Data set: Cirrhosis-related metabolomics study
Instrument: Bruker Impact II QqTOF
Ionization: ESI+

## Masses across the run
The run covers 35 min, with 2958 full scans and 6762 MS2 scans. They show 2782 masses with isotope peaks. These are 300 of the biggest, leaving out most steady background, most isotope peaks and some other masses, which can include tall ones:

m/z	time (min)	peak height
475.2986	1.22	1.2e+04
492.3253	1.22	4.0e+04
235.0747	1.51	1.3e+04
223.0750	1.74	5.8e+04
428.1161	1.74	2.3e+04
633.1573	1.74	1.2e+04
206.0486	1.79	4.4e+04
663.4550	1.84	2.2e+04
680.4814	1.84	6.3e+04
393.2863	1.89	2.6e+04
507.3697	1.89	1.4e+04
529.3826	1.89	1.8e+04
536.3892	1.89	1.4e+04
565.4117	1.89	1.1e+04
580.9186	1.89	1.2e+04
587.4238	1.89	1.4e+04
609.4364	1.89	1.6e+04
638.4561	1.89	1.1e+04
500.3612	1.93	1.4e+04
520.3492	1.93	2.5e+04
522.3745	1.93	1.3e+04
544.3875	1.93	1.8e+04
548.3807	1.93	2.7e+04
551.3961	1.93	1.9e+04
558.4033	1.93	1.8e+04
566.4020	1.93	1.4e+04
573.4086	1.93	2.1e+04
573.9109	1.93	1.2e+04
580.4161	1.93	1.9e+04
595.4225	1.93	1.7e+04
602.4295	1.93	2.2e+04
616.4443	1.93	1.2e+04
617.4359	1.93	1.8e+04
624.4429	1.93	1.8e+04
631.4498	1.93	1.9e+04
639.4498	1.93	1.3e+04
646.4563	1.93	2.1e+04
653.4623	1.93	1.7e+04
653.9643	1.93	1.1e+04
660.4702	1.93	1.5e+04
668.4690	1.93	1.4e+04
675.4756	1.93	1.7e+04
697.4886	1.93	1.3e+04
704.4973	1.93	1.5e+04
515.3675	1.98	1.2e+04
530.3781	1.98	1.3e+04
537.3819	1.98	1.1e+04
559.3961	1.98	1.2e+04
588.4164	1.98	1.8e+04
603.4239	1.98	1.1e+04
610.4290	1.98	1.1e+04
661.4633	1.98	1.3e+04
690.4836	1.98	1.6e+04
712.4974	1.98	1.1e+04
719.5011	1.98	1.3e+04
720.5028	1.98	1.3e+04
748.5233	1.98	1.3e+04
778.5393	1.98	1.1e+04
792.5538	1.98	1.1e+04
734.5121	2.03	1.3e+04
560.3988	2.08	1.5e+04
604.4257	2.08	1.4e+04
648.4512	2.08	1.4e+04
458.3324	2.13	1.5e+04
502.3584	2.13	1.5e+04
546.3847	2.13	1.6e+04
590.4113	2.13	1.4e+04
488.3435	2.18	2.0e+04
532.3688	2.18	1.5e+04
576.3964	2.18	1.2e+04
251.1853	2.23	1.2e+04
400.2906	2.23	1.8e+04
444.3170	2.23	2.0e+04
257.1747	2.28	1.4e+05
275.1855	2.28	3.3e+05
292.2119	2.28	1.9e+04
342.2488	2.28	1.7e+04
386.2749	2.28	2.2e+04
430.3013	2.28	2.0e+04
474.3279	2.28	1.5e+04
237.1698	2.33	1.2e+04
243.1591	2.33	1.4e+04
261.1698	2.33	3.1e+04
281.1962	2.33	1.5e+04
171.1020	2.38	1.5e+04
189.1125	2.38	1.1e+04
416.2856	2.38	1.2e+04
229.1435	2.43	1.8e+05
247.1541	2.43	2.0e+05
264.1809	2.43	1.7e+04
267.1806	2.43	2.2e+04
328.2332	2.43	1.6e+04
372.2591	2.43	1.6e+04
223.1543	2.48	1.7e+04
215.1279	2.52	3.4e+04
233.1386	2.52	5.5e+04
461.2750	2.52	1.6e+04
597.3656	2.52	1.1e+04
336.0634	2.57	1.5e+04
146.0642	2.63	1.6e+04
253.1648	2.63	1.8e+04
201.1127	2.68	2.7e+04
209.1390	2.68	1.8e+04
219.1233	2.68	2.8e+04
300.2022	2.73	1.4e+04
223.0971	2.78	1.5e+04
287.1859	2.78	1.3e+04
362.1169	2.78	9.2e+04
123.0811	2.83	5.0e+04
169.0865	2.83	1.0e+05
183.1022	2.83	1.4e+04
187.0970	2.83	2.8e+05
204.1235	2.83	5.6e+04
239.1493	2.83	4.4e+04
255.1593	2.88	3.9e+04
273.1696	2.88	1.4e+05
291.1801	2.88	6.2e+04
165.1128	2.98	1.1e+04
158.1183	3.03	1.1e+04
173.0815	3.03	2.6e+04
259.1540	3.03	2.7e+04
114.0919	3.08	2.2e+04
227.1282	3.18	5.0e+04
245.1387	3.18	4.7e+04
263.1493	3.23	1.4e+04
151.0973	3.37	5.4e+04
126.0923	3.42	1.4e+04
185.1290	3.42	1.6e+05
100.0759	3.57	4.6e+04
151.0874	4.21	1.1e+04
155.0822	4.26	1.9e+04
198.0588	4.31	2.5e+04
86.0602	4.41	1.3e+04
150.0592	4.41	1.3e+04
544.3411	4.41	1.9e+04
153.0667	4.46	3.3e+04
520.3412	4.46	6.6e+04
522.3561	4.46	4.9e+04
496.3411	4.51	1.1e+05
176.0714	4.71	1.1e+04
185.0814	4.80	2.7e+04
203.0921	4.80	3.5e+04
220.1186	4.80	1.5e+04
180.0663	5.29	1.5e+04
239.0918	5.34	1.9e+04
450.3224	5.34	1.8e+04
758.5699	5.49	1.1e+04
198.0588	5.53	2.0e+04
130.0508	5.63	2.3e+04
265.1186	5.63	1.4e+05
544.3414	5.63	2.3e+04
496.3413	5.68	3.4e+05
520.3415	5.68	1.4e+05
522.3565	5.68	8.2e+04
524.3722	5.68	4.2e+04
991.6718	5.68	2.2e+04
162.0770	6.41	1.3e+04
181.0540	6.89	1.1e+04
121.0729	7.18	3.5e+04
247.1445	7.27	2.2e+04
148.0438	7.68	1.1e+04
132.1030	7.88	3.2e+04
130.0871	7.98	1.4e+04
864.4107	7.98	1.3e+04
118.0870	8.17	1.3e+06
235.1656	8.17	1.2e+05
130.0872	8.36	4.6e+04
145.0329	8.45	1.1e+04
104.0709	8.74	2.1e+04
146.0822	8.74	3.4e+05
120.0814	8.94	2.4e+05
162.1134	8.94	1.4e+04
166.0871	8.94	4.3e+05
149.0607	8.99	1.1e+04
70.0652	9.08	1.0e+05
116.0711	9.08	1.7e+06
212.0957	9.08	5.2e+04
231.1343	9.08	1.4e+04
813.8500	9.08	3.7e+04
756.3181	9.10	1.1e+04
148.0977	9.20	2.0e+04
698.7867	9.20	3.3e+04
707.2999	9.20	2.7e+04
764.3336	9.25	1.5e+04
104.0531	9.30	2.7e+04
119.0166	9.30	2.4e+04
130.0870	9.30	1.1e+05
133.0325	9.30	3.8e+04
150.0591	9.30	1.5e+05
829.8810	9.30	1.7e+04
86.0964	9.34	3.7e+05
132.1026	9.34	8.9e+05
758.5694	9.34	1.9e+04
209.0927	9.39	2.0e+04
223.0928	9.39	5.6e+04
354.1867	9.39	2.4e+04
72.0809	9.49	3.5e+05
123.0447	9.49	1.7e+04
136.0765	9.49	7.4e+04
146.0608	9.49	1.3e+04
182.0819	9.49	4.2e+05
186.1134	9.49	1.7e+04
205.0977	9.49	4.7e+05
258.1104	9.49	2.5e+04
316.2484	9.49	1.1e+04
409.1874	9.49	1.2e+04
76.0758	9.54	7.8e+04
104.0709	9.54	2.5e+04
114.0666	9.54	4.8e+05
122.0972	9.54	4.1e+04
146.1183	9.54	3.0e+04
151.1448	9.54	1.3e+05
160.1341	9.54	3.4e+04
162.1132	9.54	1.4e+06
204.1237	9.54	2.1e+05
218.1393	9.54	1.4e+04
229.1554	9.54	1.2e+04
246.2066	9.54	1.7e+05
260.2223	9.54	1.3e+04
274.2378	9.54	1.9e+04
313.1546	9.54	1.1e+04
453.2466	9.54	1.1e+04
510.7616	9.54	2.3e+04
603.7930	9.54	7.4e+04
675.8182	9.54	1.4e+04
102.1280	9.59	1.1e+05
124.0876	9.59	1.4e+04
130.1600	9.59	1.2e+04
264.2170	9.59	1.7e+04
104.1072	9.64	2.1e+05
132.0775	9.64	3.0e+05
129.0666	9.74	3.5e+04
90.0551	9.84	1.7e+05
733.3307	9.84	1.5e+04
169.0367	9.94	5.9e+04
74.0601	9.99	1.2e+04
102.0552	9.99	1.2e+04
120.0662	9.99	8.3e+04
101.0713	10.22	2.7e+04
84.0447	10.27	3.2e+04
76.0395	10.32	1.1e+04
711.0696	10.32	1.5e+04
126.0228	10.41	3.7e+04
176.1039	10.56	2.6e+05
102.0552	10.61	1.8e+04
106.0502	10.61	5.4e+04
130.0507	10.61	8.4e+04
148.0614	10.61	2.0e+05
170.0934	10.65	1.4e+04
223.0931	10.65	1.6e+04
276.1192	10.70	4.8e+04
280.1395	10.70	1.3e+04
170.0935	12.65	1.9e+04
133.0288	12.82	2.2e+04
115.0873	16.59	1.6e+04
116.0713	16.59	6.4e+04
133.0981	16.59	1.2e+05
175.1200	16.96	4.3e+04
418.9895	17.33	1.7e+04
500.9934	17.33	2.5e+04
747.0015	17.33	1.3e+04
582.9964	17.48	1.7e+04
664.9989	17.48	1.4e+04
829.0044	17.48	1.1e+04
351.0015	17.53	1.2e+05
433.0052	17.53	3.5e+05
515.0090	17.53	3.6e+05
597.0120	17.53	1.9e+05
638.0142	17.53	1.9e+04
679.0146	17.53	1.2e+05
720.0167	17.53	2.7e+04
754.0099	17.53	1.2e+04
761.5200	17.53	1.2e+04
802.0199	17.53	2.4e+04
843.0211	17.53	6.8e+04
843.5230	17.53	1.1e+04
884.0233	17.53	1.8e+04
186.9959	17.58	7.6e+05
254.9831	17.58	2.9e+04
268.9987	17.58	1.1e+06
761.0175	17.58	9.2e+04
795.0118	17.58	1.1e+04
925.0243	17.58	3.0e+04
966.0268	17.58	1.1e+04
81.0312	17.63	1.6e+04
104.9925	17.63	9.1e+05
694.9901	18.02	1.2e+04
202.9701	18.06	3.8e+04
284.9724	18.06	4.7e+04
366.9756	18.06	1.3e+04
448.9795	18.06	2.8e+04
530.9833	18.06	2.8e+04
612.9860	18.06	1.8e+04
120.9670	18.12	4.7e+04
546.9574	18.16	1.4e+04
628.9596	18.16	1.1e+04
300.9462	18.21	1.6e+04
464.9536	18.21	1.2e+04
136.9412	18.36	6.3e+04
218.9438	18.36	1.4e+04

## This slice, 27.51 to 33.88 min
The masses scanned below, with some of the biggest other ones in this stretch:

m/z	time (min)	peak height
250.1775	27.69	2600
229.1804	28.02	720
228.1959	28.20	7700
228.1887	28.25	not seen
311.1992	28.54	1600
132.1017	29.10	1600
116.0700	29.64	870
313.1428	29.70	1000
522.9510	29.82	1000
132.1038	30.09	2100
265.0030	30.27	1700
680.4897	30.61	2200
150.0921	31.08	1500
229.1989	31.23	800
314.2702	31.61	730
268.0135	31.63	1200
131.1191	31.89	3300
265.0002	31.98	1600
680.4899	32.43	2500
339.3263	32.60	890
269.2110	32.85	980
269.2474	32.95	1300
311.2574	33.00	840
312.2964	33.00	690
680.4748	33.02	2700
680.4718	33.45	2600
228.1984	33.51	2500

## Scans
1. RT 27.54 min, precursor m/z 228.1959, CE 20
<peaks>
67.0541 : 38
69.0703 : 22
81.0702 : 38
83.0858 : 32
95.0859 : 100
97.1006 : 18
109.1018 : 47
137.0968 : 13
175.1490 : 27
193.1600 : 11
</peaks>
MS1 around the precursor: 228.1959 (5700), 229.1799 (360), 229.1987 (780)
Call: Composition C13H26NO2+; not identified further.

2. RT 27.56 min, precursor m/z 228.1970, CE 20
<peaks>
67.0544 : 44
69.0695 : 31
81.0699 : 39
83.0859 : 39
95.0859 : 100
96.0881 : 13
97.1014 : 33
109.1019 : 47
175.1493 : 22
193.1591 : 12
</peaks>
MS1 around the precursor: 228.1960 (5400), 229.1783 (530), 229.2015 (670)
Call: Composition C13H26NO2+; not identified further.

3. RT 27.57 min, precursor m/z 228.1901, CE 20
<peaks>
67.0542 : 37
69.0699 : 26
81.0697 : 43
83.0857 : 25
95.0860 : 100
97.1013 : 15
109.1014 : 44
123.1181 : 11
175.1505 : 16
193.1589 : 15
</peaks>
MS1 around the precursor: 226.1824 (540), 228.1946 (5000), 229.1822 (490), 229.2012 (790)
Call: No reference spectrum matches. Formula: undetermined.

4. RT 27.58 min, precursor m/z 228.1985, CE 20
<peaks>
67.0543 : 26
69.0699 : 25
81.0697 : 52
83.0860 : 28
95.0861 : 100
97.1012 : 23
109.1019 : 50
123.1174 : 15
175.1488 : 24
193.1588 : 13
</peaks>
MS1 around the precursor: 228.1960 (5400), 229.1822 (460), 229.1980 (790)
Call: Composition C13H26NO2+; not identified further. A better scan would help confirm this.

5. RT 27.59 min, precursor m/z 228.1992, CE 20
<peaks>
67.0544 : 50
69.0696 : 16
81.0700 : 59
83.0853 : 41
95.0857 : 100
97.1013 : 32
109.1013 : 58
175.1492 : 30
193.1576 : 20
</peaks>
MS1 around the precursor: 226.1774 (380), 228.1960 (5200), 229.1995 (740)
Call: Composition C13H26NO2+; not identified further.

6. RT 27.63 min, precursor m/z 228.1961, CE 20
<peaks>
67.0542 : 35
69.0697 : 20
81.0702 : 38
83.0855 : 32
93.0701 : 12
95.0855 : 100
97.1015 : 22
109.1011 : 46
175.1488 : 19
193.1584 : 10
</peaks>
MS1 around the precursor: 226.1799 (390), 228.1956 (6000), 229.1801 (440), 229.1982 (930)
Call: Composition C13H26NO2+; not identified further.

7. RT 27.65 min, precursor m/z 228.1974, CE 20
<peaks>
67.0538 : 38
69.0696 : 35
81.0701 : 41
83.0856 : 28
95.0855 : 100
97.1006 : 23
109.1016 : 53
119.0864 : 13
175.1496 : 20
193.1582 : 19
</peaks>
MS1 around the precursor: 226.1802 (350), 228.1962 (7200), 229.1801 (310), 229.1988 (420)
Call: Composition C13H26NO2+; not identified further.

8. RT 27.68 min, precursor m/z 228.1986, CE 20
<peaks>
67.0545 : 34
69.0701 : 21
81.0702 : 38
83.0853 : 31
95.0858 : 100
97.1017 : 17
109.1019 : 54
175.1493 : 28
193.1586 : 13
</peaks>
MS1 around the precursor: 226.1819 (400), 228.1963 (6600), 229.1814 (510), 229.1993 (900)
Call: Composition C13H26NO2+; not identified further.

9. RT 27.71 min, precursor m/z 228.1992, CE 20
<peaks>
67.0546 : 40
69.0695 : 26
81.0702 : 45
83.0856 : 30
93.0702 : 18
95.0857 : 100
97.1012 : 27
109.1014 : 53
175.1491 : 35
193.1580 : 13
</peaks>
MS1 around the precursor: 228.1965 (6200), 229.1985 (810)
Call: Composition C13H26NO2+; not identified further.

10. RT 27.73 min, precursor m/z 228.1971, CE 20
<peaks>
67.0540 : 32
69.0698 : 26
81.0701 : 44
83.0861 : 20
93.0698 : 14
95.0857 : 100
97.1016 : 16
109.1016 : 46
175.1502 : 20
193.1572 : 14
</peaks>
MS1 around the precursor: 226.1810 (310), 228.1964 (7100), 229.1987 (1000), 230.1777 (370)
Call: Composition C13H26NO2+; not identified further.

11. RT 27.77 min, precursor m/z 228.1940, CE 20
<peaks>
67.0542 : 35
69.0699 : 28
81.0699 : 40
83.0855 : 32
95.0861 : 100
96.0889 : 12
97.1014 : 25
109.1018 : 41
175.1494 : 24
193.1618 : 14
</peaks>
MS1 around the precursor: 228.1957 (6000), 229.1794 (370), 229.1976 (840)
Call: Composition C13H26NO2+; not identified further. A better scan would help confirm this.

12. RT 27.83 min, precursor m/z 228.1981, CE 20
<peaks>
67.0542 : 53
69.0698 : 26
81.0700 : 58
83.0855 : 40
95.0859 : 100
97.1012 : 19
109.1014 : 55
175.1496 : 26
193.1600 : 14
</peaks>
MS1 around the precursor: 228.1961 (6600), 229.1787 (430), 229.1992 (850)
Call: Fragment formulas: 109.1014 C8H13+, 95.0859 C7H11+, 81.0700 C6H9+. Composition C13H26NO2+; not identified further.

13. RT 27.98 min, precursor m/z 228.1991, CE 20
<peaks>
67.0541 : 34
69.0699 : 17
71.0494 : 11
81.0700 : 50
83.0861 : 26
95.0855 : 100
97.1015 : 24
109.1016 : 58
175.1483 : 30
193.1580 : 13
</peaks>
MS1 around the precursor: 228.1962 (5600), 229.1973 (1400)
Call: Composition C13H26NO2+; not identified further.

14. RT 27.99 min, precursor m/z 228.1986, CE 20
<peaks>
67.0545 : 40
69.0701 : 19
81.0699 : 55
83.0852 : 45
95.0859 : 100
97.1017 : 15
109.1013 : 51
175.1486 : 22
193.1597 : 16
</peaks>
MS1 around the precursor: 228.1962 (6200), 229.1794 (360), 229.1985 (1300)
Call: Peaks explained: 109.1013 C8H13+, 95.0859 C7H11+, 83.0852 C6H11+, 81.0699 C6H9+. Composition C13H26NO2+; not identified further.

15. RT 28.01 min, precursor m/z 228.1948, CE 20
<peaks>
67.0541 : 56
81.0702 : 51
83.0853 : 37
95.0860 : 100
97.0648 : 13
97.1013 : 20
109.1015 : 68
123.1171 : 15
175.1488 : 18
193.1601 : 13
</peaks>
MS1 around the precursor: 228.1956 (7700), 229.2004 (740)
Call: Composition C13H26NO2+; not identified further.

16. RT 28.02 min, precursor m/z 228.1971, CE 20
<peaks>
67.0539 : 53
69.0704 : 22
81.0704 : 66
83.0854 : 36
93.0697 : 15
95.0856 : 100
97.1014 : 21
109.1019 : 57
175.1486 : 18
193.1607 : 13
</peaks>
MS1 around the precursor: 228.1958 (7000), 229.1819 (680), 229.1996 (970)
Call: Peaks explained: 109.1019 C8H13+, 95.0856 C7H11+, 83.0854 C6H11+, 81.0704 C6H9+, 69.0704 C5H9+, 67.0539 C5H7+. Composition C13H26NO2+; not identified further.

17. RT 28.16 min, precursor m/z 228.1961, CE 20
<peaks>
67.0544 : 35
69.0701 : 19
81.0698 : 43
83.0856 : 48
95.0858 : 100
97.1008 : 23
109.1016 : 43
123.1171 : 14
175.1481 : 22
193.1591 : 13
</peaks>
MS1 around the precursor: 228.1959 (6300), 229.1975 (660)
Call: Assigned product ions: 95.0858 C7H11+, 83.0856 C6H11+. Composition C13H26NO2+; not identified further.

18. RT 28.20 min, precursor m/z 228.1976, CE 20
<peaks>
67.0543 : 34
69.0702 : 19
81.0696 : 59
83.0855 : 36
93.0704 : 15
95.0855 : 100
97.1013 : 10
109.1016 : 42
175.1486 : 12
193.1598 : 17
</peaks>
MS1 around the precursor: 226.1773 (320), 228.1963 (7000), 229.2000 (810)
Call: Assigned ions: 109.1016 C8H13+, 95.0855 C7H11+, 83.0855 C6H11+, 81.0696 C6H9+. Composition C13H26NO2+; not identified further.

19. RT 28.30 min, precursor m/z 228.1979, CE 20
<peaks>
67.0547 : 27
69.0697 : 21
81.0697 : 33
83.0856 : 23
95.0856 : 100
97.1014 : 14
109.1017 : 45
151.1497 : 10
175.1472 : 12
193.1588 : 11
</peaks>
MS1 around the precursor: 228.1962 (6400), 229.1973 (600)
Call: Composition C13H26NO2+; not identified further.

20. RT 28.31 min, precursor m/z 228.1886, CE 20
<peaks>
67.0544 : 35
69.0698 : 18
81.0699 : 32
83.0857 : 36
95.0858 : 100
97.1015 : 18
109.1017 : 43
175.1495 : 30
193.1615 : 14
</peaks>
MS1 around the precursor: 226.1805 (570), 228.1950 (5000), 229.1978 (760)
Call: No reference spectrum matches. Formula: undetermined.

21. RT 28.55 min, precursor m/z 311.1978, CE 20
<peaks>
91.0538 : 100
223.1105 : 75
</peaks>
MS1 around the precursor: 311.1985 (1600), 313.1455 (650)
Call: Composition C21H27O2+; not identified further. A better scan would help confirm this.

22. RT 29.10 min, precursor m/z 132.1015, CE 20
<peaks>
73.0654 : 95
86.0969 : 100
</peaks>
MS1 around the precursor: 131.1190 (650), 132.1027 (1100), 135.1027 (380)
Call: Likely formula C6H13NO2 ([M+H]+, ion C6H14NO2+).

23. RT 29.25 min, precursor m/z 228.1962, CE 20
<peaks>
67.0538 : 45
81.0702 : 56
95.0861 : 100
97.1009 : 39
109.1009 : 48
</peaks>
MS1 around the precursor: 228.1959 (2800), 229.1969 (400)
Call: Composition C13H26NO2+; not identified further.

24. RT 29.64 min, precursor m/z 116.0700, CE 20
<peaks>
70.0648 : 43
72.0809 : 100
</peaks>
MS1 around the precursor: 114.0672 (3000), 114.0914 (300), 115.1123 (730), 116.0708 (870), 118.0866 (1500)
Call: Assigned ions: 72.0809 C4H10N+, 70.0648 C4H8N+. Likely formula C5H9NO2 ([M+H]+, ion C5H10NO2+).
Structure candidates for C5H9NO2 [M+H]+, most likely first:
  Proline, O=C(O)C1CCCN1 14%
  3,5-dimethyl-1,3-oxazolidin-2-one, CC1CN(C)C(=O)O1 5%
  something else 81%

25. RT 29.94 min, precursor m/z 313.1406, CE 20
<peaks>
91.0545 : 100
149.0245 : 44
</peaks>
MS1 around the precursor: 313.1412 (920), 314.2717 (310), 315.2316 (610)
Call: Assigned ions: 149.0245 C8H5O3+, 91.0545 C7H7+. [M+H]+ of C19H20O4; a weak lead is Benzyl butyl phthalate, CCCCOC(=O)c1ccccc1C(=O)OCc1ccccc1 or something close to it. Class: Benzene and substituted derivatives.

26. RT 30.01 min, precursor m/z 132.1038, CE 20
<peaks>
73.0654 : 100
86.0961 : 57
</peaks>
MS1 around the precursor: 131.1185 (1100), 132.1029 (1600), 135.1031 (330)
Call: Likely formula C6H13NO2 ([M+H]+, ion C6H14NO2+). A better scan would help confirm this.

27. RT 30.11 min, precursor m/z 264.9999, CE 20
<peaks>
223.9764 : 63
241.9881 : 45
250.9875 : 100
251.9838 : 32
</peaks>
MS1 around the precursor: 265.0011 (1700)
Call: Reads as inorganic or metal-containing ion.

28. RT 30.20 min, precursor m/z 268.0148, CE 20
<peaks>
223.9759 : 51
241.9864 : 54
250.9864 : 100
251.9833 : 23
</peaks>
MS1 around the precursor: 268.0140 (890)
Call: Reads as inorganic or metal-containing ion.

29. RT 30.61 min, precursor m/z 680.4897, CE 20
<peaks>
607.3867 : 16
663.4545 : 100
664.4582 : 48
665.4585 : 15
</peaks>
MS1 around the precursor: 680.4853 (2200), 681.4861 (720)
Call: Best ion formula, uncertain: C42H67NO4P+.

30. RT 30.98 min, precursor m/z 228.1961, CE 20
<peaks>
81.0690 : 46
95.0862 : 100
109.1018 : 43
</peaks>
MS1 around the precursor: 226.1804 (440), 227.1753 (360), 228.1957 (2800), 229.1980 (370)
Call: Composition C13H26NO2+; not identified further.

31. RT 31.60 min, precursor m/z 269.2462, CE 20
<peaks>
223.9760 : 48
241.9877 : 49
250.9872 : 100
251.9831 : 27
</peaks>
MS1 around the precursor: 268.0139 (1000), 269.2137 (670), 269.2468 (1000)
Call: Reads as inorganic or metal-containing ion.

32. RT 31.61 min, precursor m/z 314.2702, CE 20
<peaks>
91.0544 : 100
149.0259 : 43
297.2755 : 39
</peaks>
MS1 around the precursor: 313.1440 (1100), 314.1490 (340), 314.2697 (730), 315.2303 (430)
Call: Best ion formula, uncertain: C18H36NO3+.

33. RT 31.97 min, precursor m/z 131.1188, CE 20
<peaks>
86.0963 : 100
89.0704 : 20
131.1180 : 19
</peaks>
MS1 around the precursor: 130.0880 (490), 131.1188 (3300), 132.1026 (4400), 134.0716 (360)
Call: Likely formula C6H14N2O ([M+H]+, ion C6H15N2O+). A better scan would help confirm this.
Structure candidates for C6H14N2O [M+H]+, most likely first:
  2-(ethylamino)butanamide, CCNC(CC)C(N)=O 7%
  2-[ethyl(methyl)amino]propanamide, CCN(C)C(C)C(N)=O 6%
  isoleucinamide, CCC(C)C(N)C(N)=O 6%
  CC(C)CC(N)C(N)=O 4%
  something else 77%

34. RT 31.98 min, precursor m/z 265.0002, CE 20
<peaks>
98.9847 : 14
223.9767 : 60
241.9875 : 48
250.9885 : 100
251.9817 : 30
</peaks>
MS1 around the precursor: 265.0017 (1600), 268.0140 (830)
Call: Reads as inorganic or metal-containing ion.

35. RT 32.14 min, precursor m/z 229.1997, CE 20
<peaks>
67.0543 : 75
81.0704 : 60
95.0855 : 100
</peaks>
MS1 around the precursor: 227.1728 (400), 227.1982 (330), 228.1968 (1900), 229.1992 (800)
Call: Composition C13H26NO2+; not identified further. The selected precursor is its M+1 isotope peak.

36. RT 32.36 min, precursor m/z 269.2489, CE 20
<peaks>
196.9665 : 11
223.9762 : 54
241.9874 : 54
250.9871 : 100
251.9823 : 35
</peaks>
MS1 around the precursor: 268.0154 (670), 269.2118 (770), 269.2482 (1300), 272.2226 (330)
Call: Reads as inorganic or metal-containing ion.

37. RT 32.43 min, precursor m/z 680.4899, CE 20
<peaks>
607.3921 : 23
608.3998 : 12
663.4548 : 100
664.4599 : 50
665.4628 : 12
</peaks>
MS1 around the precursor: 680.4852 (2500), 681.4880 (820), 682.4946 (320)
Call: Best ion formula, uncertain: C42H67NO4P+.

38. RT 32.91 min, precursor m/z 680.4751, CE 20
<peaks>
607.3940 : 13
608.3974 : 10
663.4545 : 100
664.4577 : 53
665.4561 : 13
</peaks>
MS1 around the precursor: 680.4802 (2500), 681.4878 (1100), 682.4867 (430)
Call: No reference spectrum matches. Tentative formulas, best first: C38H66NO9+, score 0.14. Neutral losses: NH3 to 663.4545.

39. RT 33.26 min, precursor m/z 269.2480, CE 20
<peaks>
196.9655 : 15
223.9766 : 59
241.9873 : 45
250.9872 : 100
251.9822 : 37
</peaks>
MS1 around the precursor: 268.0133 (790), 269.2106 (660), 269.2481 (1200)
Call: Reads as inorganic or metal-containing ion.

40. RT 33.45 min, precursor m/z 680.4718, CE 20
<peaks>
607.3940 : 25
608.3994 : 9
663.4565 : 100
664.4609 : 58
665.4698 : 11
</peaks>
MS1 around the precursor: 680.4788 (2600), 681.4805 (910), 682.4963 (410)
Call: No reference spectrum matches. Tentative formulas, best first: C38H66NO9+, score 0.11.

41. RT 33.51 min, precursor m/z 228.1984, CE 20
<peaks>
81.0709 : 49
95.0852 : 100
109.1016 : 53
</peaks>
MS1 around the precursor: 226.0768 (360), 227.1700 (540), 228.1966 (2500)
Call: Composition C13H26NO2+; not identified further.

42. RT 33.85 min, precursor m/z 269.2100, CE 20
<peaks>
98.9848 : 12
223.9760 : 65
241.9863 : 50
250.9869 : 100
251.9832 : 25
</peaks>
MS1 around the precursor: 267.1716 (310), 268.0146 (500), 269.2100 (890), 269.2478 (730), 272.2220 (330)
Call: Reads as inorganic or metal-containing ion.

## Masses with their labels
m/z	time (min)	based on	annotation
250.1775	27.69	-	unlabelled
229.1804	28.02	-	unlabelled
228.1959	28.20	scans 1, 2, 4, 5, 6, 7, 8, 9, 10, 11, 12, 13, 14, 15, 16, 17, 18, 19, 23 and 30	C13H26NO2+
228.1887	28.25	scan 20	unlabelled
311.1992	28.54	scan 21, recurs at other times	probably C21H27O2+ (perhaps background, or a peak's tail)
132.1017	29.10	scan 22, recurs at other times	probably C6H13NO2 [M+H]+ (perhaps background, or a peak's tail)
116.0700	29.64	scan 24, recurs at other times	probably C5H9NO2 [M+H]+ (perhaps background, or a peak's tail)
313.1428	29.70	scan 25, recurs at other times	tentatively Benzyl butyl phthalate or an isomer, C19H20O4 [M+H]+, usually a lab contaminant (perhaps background, or a peak's tail)
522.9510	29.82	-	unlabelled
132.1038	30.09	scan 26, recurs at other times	probably C6H13NO2 [M+H]+ (perhaps background, or a peak's tail)
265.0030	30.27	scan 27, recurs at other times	probably an inorganic or metal-containing ion (perhaps background, or a peak's tail)
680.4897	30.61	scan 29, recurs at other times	tentatively C42H67NO4P+ (perhaps background, or a peak's tail)
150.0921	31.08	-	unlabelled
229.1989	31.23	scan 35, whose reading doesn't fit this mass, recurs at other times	unlabelled (perhaps background, or a peak's tail)
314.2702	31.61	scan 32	tentatively C18H36NO3+
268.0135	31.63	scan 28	probably an inorganic or metal-containing ion
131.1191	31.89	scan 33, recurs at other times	probably C6H14N2O [M+H]+ (perhaps background, or a peak's tail)
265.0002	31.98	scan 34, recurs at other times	probably an inorganic or metal-containing ion (perhaps background, or a peak's tail)
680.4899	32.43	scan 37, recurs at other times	tentatively C42H67NO4P+ (perhaps background, or a peak's tail)
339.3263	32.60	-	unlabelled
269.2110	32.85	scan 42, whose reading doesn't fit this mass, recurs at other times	unlabelled (perhaps background, or a peak's tail)
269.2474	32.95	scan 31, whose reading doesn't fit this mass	unlabelled
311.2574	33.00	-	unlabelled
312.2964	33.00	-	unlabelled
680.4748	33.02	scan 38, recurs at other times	unlabelled (perhaps background, or a peak's tail)
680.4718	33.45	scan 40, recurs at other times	unlabelled (perhaps background, or a peak's tail)
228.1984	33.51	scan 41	C13H26NO2+